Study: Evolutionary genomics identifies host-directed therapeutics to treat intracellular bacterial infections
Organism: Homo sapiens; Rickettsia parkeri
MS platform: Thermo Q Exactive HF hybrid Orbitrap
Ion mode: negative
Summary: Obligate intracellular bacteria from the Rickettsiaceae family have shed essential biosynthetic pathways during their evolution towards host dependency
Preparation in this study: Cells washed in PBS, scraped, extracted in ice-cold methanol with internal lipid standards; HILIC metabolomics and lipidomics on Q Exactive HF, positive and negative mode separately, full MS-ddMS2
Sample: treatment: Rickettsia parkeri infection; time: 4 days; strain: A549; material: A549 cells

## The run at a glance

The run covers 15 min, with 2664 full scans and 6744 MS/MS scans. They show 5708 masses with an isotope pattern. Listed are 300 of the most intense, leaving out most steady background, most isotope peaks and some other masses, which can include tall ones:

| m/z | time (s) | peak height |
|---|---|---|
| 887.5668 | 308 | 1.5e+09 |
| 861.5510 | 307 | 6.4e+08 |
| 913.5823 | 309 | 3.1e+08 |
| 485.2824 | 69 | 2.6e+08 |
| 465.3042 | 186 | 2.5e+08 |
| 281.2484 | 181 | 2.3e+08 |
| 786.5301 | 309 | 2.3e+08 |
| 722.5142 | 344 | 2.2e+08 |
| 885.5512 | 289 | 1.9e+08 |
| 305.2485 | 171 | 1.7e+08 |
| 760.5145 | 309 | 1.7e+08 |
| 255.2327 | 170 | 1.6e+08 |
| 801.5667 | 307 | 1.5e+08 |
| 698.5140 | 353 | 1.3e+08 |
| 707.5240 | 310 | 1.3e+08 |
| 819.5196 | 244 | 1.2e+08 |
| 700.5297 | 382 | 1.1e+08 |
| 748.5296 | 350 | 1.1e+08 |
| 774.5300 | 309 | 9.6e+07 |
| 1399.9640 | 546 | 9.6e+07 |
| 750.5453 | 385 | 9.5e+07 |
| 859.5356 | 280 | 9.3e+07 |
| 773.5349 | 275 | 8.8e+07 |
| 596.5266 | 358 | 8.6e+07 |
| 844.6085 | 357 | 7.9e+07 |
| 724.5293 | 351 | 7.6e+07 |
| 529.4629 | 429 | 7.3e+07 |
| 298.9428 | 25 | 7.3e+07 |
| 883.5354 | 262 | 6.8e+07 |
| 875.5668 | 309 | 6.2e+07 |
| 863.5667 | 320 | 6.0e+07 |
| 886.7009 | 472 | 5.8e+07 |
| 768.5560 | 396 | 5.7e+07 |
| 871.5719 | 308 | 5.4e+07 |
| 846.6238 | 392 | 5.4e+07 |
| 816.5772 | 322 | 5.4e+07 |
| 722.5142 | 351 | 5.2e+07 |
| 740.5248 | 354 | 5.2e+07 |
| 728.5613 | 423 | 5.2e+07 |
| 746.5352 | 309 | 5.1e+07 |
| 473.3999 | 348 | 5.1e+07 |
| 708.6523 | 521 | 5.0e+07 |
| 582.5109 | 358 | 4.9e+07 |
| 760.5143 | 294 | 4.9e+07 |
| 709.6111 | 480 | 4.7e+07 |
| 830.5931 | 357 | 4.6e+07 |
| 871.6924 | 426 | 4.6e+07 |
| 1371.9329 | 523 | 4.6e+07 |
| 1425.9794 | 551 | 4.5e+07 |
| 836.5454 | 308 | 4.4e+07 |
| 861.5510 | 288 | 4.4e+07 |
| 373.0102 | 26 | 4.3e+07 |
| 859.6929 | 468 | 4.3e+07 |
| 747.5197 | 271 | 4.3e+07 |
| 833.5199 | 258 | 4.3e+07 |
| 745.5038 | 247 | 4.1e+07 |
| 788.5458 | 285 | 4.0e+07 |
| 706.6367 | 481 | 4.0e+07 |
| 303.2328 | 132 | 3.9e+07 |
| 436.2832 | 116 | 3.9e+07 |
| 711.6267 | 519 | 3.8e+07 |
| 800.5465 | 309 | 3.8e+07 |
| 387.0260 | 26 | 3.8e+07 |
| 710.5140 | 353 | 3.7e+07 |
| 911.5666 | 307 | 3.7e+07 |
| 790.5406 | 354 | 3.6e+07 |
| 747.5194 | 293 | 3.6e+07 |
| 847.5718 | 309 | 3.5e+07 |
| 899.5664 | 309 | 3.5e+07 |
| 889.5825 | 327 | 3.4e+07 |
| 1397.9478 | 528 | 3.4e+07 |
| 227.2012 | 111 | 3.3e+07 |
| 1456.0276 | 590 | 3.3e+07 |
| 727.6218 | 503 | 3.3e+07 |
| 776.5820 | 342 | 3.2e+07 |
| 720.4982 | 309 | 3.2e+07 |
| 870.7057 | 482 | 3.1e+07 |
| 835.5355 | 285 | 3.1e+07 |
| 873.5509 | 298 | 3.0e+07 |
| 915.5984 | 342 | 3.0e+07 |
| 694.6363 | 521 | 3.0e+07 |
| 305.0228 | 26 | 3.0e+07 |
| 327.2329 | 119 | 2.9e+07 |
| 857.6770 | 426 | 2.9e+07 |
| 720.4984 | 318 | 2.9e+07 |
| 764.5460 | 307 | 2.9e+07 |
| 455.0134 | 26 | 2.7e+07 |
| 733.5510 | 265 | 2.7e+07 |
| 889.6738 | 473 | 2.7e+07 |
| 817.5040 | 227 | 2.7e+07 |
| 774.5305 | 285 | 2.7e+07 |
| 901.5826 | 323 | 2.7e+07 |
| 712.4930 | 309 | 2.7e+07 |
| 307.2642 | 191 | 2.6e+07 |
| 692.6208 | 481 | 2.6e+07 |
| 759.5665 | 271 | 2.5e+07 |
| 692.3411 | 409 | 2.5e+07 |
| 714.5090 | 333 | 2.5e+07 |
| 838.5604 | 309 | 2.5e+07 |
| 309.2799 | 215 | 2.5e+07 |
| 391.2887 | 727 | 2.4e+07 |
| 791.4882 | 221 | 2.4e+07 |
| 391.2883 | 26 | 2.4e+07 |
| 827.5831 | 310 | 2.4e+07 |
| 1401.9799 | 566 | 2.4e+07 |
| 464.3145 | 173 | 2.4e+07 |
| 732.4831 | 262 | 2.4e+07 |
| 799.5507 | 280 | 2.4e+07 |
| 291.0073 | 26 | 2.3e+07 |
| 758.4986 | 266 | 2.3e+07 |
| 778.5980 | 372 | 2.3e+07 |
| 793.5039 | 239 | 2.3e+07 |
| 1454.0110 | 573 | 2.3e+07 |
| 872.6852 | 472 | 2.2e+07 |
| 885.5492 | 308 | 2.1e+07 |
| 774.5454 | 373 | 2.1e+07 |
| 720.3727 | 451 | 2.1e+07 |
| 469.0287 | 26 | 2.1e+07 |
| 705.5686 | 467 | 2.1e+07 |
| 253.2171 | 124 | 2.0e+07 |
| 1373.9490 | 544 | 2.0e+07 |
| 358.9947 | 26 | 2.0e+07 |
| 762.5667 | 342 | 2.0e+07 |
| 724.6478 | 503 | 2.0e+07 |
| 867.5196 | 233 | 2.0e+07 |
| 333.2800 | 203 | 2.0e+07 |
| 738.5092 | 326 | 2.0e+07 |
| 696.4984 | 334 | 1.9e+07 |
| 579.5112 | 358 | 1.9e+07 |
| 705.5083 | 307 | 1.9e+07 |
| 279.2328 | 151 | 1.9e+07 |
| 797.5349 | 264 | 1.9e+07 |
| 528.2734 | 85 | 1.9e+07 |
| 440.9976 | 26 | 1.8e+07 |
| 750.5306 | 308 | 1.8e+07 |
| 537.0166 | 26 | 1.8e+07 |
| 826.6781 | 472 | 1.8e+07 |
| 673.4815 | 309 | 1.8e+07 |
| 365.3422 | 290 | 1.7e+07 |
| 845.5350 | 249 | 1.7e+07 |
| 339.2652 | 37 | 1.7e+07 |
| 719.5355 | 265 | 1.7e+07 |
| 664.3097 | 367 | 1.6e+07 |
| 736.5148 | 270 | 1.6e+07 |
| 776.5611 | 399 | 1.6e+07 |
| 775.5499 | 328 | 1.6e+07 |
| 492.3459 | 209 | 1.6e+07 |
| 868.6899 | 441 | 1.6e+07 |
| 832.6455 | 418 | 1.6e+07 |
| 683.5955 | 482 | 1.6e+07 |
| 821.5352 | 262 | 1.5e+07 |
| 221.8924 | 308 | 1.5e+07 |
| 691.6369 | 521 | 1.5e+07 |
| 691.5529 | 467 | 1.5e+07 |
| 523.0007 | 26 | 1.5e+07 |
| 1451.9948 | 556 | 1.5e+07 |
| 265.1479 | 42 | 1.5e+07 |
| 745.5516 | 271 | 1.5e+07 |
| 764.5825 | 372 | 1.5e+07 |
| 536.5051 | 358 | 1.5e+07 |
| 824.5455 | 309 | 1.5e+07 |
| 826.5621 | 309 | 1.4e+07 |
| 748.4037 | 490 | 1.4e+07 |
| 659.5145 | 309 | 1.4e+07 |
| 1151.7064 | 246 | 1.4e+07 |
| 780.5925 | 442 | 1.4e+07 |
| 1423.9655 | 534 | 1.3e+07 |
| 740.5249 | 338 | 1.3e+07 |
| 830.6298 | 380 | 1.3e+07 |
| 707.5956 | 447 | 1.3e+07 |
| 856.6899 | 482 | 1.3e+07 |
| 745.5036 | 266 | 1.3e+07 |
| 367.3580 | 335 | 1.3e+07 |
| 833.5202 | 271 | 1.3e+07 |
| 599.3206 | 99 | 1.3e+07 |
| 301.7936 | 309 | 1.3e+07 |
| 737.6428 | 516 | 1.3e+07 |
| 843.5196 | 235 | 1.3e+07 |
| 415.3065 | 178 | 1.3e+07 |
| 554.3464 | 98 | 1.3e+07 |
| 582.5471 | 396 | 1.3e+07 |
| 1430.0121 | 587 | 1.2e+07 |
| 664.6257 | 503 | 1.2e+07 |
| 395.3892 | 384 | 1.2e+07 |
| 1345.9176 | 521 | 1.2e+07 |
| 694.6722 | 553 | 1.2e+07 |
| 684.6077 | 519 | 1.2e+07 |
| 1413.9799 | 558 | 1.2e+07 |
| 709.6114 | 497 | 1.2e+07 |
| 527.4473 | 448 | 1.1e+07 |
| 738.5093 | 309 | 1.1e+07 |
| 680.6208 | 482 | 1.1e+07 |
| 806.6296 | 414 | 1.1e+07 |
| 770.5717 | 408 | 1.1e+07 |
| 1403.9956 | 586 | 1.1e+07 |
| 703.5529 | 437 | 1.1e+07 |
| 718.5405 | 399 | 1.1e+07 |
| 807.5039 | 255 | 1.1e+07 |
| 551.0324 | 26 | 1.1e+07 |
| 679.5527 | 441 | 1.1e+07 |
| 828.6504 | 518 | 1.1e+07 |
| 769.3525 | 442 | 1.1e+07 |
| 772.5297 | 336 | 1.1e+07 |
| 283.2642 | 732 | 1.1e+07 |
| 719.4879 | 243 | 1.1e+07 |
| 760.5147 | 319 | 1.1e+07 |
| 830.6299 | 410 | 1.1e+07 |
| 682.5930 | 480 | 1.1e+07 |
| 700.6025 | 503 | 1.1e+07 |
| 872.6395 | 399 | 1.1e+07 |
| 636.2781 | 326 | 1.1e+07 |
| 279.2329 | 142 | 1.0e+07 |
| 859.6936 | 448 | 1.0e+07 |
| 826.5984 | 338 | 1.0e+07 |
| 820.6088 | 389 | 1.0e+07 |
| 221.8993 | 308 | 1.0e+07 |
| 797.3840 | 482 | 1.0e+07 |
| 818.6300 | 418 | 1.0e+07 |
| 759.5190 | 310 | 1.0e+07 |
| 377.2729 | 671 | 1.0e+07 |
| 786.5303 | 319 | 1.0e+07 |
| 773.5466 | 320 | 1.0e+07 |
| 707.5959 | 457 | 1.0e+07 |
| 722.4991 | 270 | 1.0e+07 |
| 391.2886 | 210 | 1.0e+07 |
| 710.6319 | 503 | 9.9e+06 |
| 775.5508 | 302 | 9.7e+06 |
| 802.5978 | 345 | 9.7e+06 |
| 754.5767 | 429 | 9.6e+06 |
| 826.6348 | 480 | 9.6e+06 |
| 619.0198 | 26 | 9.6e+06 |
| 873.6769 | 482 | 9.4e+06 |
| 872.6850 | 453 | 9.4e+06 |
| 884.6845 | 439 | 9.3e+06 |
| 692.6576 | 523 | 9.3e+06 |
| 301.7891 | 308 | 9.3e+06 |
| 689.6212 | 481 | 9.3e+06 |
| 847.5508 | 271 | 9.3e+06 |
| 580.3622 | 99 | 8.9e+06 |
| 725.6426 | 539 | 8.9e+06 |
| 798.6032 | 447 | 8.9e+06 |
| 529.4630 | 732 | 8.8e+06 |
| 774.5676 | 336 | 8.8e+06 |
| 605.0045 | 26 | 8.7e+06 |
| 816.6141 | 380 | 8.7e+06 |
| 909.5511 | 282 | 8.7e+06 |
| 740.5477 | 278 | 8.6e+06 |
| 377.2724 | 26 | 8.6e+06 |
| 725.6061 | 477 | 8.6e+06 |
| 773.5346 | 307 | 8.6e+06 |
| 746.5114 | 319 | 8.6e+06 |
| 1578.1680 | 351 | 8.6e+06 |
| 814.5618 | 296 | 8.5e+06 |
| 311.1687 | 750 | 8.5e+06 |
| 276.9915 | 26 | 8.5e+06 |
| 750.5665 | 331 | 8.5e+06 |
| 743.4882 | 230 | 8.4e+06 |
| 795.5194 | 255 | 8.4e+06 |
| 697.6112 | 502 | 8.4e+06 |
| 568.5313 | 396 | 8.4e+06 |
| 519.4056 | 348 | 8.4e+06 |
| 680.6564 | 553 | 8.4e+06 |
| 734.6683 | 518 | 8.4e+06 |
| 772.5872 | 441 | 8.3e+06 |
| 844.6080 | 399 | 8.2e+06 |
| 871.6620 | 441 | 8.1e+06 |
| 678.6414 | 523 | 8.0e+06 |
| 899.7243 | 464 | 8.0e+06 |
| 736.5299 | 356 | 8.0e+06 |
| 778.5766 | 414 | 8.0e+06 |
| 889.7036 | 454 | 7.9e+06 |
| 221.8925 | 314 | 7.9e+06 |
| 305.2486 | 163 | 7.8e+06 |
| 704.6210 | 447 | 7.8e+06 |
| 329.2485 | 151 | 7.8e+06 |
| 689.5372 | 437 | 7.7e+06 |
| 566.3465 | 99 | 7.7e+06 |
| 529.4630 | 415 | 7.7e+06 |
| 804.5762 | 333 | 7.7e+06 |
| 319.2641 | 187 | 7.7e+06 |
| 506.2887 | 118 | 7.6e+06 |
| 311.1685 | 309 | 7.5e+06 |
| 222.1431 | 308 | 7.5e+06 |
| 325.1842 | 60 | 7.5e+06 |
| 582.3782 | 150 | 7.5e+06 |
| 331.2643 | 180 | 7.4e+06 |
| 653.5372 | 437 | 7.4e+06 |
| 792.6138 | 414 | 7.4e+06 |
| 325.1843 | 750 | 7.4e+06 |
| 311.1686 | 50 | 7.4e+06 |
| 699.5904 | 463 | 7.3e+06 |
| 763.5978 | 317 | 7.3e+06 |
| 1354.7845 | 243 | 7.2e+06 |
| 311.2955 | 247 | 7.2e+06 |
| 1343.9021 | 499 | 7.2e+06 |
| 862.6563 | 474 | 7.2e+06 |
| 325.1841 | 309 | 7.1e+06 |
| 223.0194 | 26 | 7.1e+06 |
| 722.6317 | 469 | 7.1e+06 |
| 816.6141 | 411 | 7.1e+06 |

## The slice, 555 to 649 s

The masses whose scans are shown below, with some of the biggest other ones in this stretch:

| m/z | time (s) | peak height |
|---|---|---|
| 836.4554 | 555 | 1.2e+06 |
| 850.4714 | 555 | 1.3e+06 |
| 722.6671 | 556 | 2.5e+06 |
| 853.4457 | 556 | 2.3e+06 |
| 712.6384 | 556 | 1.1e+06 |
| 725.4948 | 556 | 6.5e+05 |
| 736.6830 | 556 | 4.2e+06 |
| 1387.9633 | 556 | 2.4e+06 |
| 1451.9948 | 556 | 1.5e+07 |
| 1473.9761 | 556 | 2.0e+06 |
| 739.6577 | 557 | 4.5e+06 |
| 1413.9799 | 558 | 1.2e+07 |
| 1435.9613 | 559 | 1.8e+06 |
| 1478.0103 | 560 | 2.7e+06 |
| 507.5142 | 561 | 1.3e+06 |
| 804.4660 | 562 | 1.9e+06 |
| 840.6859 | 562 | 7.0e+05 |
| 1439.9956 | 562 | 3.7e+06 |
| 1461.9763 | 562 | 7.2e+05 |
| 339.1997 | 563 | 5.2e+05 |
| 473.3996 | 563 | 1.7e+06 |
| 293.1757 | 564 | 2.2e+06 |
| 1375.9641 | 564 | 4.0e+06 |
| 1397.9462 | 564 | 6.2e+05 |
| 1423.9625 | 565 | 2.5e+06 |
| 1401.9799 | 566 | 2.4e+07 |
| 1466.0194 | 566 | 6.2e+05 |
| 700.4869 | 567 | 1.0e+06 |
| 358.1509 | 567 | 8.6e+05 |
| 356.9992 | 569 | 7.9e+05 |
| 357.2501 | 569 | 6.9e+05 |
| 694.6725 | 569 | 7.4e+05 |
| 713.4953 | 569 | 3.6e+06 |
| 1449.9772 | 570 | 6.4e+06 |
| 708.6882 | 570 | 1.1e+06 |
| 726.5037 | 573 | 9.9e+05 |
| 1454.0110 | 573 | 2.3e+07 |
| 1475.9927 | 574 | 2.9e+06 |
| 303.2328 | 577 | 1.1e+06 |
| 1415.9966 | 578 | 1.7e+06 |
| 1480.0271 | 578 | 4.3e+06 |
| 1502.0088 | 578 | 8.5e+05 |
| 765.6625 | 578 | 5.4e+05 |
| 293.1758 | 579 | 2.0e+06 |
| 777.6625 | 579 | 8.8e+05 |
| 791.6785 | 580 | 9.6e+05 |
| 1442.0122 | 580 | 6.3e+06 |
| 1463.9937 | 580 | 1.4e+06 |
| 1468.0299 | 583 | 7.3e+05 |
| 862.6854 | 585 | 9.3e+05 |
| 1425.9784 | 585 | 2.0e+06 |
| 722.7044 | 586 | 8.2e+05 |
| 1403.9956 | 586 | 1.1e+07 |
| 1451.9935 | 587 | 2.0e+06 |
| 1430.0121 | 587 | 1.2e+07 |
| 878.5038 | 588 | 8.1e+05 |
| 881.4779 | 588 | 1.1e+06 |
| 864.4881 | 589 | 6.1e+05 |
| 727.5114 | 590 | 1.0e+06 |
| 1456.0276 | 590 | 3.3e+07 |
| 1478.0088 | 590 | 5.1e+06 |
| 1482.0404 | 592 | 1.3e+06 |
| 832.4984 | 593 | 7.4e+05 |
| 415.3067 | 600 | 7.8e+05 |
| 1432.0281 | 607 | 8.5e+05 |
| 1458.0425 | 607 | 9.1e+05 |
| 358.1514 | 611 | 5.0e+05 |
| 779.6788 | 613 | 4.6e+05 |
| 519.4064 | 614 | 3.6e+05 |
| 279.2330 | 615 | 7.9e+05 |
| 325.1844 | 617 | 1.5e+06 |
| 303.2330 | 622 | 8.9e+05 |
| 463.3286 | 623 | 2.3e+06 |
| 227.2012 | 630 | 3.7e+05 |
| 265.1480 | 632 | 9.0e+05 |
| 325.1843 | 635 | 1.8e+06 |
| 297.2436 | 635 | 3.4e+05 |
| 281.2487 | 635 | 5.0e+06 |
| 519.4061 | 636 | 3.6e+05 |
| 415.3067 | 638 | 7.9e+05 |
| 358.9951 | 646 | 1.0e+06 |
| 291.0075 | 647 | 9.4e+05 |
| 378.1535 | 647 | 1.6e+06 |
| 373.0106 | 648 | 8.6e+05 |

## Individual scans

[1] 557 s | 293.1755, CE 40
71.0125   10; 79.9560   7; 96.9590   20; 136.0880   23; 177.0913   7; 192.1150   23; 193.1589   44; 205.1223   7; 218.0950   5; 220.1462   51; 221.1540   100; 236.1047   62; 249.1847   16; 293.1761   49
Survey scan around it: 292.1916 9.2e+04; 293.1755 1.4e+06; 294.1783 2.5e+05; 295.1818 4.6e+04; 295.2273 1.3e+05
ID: Precursor ion composition C17H25O4-; no structure assigned.

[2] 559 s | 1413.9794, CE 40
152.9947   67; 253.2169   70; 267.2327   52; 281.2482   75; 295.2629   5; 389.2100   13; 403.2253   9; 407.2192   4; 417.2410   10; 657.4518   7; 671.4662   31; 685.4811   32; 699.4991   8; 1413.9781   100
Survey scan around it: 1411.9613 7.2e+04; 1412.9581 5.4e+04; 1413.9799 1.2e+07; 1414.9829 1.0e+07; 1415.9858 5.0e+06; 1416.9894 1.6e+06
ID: A weak lead: CL 69:4, C78H144O17P2, [M-H]-. This scan alone may not settle the call.

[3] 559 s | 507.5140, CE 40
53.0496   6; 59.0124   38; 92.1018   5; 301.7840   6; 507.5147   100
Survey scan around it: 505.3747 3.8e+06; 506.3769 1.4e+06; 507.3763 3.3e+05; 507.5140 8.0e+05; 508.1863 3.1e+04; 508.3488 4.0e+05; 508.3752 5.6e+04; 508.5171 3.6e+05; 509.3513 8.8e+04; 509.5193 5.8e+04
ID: Best ion formula, uncertain: C34H67O2-. This scan alone may not settle the call.

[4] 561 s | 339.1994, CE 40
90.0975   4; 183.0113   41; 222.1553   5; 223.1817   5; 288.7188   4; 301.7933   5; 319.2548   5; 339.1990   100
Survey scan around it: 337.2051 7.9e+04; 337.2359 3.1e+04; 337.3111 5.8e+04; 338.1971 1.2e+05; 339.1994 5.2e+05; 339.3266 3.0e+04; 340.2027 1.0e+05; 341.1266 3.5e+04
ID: Ion C19H31O3S-, likely [M-H]- of C19H32O3S; structure open. This scan alone may not settle the call.

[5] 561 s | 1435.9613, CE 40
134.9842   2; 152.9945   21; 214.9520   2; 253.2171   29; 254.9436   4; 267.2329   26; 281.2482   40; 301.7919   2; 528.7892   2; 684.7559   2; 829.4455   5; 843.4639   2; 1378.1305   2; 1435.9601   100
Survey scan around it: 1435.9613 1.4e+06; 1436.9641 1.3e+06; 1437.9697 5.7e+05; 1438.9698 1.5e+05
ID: Elutes with scan 2, and together they fit one molecule, C78H144O17P2, as [M-H]- there and [M+Na-2H]- here. That would make the ion C78H142NaO17P2-.

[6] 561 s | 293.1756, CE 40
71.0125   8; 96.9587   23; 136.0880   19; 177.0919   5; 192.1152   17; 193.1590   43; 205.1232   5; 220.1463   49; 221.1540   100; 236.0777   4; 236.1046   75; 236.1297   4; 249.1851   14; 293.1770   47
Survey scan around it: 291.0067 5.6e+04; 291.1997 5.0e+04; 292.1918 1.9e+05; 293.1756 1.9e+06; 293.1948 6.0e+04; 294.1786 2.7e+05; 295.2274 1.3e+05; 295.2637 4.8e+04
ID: Formula only (level 4): ion C17H25O4-; adduct uncertain.

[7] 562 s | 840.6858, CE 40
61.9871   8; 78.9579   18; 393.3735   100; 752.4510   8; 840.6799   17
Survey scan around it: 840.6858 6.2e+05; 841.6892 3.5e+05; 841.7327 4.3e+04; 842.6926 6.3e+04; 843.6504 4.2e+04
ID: A weak lead: PE O-44:2, C49H96NO7P, [M-H]-.

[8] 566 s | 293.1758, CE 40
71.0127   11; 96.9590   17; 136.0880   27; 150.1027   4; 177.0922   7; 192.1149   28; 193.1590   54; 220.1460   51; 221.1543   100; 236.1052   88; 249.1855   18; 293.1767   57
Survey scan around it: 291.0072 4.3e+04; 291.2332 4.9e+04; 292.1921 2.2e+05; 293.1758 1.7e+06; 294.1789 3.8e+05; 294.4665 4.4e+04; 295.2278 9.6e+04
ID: Fragment formulas: 249.1855 C16H25O2-, 221.1543 C14H21O2-, 193.1590 C13H21O-. Formula only (level 4): ion C17H25O4-; adduct uncertain.

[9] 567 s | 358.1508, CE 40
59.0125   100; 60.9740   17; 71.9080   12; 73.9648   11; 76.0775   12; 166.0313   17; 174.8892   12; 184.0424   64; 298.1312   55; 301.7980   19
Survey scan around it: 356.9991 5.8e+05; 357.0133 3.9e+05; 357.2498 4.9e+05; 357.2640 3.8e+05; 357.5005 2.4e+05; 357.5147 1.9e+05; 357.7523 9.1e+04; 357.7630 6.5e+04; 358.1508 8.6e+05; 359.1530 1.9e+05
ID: Reads as metal adduct ion.

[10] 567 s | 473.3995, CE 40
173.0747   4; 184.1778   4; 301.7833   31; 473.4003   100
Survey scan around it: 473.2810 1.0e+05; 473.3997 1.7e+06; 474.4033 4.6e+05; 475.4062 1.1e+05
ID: Best ion formula, uncertain: C31H53O3-. This scan alone may not settle the call.

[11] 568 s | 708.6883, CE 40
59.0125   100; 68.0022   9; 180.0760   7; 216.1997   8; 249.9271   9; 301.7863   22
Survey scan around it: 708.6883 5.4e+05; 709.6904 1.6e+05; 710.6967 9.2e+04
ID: Best ion formula, uncertain: C45H90NO4-. This scan alone may not settle the call.

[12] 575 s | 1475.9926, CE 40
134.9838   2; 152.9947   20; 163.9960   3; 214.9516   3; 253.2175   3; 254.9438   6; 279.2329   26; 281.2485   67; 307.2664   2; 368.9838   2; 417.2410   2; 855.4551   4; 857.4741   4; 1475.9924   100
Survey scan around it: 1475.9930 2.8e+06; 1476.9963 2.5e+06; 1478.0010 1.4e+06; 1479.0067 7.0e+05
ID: Best ion formula, uncertain: C83H145O17P2-.

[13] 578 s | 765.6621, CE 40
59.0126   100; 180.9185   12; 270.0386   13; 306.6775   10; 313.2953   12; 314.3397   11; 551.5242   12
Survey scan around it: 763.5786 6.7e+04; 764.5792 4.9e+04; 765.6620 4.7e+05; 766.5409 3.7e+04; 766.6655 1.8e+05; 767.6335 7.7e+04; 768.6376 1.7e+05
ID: Best ion formula, uncertain: C47H89O7-.

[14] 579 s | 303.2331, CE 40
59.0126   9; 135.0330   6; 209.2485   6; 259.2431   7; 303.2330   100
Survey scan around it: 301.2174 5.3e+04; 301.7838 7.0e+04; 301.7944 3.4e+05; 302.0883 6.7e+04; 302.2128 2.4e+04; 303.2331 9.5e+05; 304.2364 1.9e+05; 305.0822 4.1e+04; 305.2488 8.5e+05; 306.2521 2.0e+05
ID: Precursor loses CO2 to 259.2431. Ion C20H31O2-, likely [M-H]- of C20H32O2; structure open.

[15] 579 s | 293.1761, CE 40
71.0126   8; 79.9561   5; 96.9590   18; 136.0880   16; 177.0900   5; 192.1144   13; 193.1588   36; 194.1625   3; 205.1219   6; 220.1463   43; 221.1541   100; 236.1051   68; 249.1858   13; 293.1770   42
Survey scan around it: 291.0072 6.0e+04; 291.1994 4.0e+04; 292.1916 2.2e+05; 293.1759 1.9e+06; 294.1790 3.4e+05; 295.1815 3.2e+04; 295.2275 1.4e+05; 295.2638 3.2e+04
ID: Precursor loses CO2 to 249.1858. Candidate ion formulas, none certain: C17H25O4- 0.86. Under C17H25O4-: assigned product ions: 249.1858 C16H25O2-, 221.1541 C14H21O2-, 193.1588 C13H21O-. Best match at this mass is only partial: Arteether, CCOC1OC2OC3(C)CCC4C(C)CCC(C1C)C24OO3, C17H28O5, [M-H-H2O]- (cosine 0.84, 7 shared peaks).

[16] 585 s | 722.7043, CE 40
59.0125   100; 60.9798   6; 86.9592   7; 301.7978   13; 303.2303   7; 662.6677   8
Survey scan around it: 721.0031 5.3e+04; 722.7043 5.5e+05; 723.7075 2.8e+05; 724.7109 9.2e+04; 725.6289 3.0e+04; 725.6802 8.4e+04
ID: Best ion formula, uncertain: C46H92NO4-. This scan alone may not settle the call.

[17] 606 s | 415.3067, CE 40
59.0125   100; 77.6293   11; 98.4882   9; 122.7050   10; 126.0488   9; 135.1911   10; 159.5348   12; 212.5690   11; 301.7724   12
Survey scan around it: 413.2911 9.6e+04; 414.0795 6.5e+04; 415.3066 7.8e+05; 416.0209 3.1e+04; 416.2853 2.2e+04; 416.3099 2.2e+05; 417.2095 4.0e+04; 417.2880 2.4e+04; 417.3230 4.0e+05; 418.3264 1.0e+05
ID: Best ion formula, uncertain: C23H43O6-.

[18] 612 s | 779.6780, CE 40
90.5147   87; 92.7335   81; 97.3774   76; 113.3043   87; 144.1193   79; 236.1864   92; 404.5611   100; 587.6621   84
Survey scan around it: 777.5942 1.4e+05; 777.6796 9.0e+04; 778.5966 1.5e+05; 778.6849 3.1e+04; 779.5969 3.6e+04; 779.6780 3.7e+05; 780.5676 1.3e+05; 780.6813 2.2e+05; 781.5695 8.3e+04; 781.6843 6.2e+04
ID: Best ion formula, uncertain: C48H91O7-. Some main peaks are unassigned, so the spectrum may be mixed.

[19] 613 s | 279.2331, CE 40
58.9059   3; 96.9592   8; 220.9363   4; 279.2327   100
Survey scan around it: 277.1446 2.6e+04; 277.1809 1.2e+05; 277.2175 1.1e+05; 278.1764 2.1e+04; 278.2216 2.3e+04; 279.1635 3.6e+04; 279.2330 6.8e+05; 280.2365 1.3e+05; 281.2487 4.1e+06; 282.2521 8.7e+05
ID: Best ion formula, uncertain: C18H31O2-.

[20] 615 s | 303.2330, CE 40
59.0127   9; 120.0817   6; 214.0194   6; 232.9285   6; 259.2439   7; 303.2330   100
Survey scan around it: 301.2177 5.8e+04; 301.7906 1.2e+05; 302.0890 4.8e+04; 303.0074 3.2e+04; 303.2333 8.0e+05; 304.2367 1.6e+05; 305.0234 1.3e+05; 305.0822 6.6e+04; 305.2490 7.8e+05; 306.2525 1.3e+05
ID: Best ion formula, uncertain: C20H31O2-.

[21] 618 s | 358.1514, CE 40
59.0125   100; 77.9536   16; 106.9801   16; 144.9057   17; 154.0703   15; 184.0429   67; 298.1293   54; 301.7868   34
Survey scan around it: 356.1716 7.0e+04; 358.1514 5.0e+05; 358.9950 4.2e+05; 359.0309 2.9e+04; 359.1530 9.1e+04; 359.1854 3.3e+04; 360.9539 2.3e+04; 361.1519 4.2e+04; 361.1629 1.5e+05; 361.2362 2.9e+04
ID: Precursor loses C2H4O2 to 298.1293. Best ion formula, uncertain: C16H24NO8-. Some main peaks are unassigned, so the spectrum may be mixed.

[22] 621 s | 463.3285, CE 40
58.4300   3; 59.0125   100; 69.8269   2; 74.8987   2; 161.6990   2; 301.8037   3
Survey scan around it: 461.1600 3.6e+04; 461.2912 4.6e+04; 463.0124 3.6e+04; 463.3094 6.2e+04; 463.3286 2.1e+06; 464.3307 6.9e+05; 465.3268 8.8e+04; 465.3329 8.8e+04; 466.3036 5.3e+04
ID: Best ion formula, uncertain: C24H47O8-.

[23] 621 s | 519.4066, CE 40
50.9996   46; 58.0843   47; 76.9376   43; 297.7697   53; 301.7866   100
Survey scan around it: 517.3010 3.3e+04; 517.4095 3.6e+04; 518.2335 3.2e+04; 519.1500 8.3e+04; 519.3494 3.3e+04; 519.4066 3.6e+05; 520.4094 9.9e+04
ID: Best ion formula, uncertain: C32H55O5-. Some main peaks are unassigned, so the spectrum may be mixed.

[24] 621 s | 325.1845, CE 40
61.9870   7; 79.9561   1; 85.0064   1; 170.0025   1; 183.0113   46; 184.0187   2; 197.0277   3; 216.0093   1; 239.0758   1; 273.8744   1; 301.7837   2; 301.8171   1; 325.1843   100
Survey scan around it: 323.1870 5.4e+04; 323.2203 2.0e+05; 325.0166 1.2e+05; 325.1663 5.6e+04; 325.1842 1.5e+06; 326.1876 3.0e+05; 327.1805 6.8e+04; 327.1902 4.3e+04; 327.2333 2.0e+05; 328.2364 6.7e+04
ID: Best ion formula, uncertain: C18H29O3S-. Likely class: Benzene and substituted derivatives. This scan alone may not settle the call.

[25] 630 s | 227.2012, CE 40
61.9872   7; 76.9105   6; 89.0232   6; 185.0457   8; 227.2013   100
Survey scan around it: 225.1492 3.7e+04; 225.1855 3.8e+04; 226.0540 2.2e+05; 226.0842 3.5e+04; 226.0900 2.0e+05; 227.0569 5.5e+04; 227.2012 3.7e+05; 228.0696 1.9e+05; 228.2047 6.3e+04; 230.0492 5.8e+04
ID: Best ion formula, uncertain: C14H27O2-. This scan alone may not settle the call.

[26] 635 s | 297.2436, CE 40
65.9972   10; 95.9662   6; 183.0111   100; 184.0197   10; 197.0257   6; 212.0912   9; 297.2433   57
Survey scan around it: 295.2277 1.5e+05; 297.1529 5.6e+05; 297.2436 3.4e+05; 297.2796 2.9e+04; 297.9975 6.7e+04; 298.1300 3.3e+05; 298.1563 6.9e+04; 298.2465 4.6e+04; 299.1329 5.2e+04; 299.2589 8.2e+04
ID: Ion formula C18H33O3-; adduct and structure open. The spectrum may be mixed.

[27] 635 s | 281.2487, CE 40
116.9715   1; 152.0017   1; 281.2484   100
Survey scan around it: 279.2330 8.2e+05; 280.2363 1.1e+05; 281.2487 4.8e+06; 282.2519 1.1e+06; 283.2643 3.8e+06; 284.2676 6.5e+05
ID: Best ion formula, uncertain: C18H33O2-. This scan alone may not settle the call.

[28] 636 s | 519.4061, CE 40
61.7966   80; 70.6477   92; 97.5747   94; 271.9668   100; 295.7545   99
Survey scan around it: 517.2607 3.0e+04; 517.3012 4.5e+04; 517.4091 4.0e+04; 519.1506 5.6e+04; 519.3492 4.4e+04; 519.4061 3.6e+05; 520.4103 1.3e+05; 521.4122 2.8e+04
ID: Best ion formula, uncertain: C32H55O5-. This scan alone may not settle the call. Some main peaks are unassigned, so the spectrum may be mixed.

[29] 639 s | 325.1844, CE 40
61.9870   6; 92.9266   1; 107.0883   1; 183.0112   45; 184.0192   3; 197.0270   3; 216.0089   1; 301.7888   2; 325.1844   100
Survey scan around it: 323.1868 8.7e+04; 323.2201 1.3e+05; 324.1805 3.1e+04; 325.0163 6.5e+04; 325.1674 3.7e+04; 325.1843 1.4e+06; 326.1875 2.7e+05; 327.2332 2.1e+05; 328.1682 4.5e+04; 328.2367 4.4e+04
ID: Ion formula C18H29O3S-; adduct and structure open.

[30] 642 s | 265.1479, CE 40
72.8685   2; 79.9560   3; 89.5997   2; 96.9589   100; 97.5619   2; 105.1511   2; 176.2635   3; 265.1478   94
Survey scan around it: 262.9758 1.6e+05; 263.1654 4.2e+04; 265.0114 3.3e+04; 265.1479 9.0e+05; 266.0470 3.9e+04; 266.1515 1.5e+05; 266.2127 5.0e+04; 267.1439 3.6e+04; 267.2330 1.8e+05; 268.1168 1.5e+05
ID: Ion formula C12H25O4S-; adduct and structure open. This scan alone may not settle the call.

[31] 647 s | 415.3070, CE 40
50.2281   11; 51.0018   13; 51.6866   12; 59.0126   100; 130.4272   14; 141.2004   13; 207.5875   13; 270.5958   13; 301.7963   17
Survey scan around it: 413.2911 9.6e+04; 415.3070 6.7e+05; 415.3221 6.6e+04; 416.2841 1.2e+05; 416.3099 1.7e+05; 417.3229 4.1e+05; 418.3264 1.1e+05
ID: Best ion formula, uncertain: C23H43O6-. Some main peaks are unassigned, so the spectrum may be mixed.

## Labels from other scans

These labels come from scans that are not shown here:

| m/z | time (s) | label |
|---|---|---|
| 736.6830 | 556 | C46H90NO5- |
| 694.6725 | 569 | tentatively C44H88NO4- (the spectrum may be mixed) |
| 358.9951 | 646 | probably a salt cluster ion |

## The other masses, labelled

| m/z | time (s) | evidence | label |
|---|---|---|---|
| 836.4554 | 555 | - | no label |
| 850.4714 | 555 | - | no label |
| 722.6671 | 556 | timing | probably [M+HCOO]- of the molecule that gives 736.6830 (C44H87NO3) |
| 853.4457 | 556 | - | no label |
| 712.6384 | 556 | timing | probably [M+Cl]- of the molecule that gives 736.6830 (C44H87NO3) |
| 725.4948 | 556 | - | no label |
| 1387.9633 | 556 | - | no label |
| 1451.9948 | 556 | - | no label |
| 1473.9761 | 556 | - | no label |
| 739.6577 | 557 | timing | probably [M+NO3]- of the molecule that gives 736.6830 (C44H87NO3) |
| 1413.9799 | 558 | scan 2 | tentatively CL 69:4, C78H144O17P2 [M-H]- |
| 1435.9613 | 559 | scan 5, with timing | probably [M+Na-2H]- of the molecule that gives 1413.9799 (tentatively CL 69:4) |
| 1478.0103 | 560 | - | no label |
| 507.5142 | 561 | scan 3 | tentatively C34H67O2- |
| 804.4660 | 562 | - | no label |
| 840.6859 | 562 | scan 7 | tentatively PE O-44:2, C49H96NO7P [M-H]- |
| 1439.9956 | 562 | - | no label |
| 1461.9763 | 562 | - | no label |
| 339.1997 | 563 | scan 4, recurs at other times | probably C19H32O3S [M-H]- (perhaps background, or a peak's tail) |
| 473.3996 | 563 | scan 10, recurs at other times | tentatively C31H53O3- (perhaps background, or a peak's tail) |
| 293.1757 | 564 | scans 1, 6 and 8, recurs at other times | C17H25O4- (perhaps background, or a peak's tail) |
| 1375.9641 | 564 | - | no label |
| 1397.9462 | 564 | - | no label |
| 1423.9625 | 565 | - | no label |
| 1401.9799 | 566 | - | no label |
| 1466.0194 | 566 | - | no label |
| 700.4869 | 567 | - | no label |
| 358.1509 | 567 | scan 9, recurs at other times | probably a metal adduct ion (perhaps background, or a peak's tail) |
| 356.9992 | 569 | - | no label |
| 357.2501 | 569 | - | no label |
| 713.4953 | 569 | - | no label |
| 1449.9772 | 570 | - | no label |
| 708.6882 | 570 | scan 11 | tentatively C45H90NO4- |
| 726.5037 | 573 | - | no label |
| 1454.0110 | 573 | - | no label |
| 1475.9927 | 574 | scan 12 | tentatively C83H145O17P2- |
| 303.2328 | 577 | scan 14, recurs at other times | probably C20H32O2 [M-H]- (perhaps background, or a peak's tail) |
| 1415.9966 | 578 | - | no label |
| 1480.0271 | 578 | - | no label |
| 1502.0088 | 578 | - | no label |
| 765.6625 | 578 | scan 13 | tentatively C47H89O7- |
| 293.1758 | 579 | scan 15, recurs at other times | no label (perhaps background, or a peak's tail) |
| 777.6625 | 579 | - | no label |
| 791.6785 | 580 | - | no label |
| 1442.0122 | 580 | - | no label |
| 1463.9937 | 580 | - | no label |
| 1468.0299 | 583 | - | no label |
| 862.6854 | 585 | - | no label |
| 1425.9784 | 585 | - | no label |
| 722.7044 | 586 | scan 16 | tentatively C46H92NO4- |
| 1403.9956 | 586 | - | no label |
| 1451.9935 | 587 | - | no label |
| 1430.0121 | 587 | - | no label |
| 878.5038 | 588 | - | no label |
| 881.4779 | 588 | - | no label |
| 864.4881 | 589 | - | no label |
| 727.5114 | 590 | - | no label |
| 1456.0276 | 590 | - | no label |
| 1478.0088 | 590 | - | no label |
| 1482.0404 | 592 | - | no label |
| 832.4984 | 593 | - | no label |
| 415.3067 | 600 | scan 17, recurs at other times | tentatively C23H43O6- (perhaps background, or a peak's tail) |
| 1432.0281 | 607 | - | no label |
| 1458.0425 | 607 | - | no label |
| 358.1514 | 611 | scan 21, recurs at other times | tentatively C16H24NO8- (the spectrum may be mixed) (perhaps background, or a peak's tail) |
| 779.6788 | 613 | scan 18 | tentatively C48H91O7- (the spectrum may be mixed) |
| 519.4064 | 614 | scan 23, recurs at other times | tentatively C32H55O5- (the spectrum may be mixed) (perhaps background, or a peak's tail) |
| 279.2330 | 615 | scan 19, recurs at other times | tentatively C18H31O2- (perhaps background, or a peak's tail) |
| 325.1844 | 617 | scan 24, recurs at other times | tentatively C18H29O3S- (perhaps background, or a peak's tail) |
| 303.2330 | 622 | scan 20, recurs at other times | tentatively C20H31O2- (perhaps background, or a peak's tail) |
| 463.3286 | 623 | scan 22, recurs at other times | tentatively C24H47O8- (perhaps background, or a peak's tail) |
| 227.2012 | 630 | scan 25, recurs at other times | tentatively C14H27O2- (perhaps background, or a peak's tail) |
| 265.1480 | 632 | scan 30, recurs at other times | probably C12H25O4S- (perhaps background, or a peak's tail) |
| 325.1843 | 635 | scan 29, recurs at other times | C18H29O3S- (perhaps background, or a peak's tail) |
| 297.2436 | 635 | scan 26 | probably C18H33O3- (the spectrum may be mixed) |
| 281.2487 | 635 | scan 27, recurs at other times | tentatively C18H33O2- (perhaps background, or a peak's tail) |
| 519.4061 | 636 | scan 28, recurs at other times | tentatively C32H55O5- (the spectrum may be mixed) (perhaps background, or a peak's tail) |
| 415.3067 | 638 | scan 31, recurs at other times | tentatively C23H43O6- (the spectrum may be mixed) (perhaps background, or a peak's tail) |
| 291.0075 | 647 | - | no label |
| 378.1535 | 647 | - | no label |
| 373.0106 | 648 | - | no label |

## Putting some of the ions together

- At 556 s, 4 masses probably come from one molecule, C44H87NO3: 736.6830 [M+CH3COO]-, 722.6671 [M+HCOO]-, 712.6384 [M+Cl]- and 739.6577 [M+NO3]-.
- At 558 s, 2 masses probably come from one molecule, tentatively CL 69:4 (C78H144O17P2): 1413.9799 [M-H]- and 1435.9613 [M+Na-2H]-.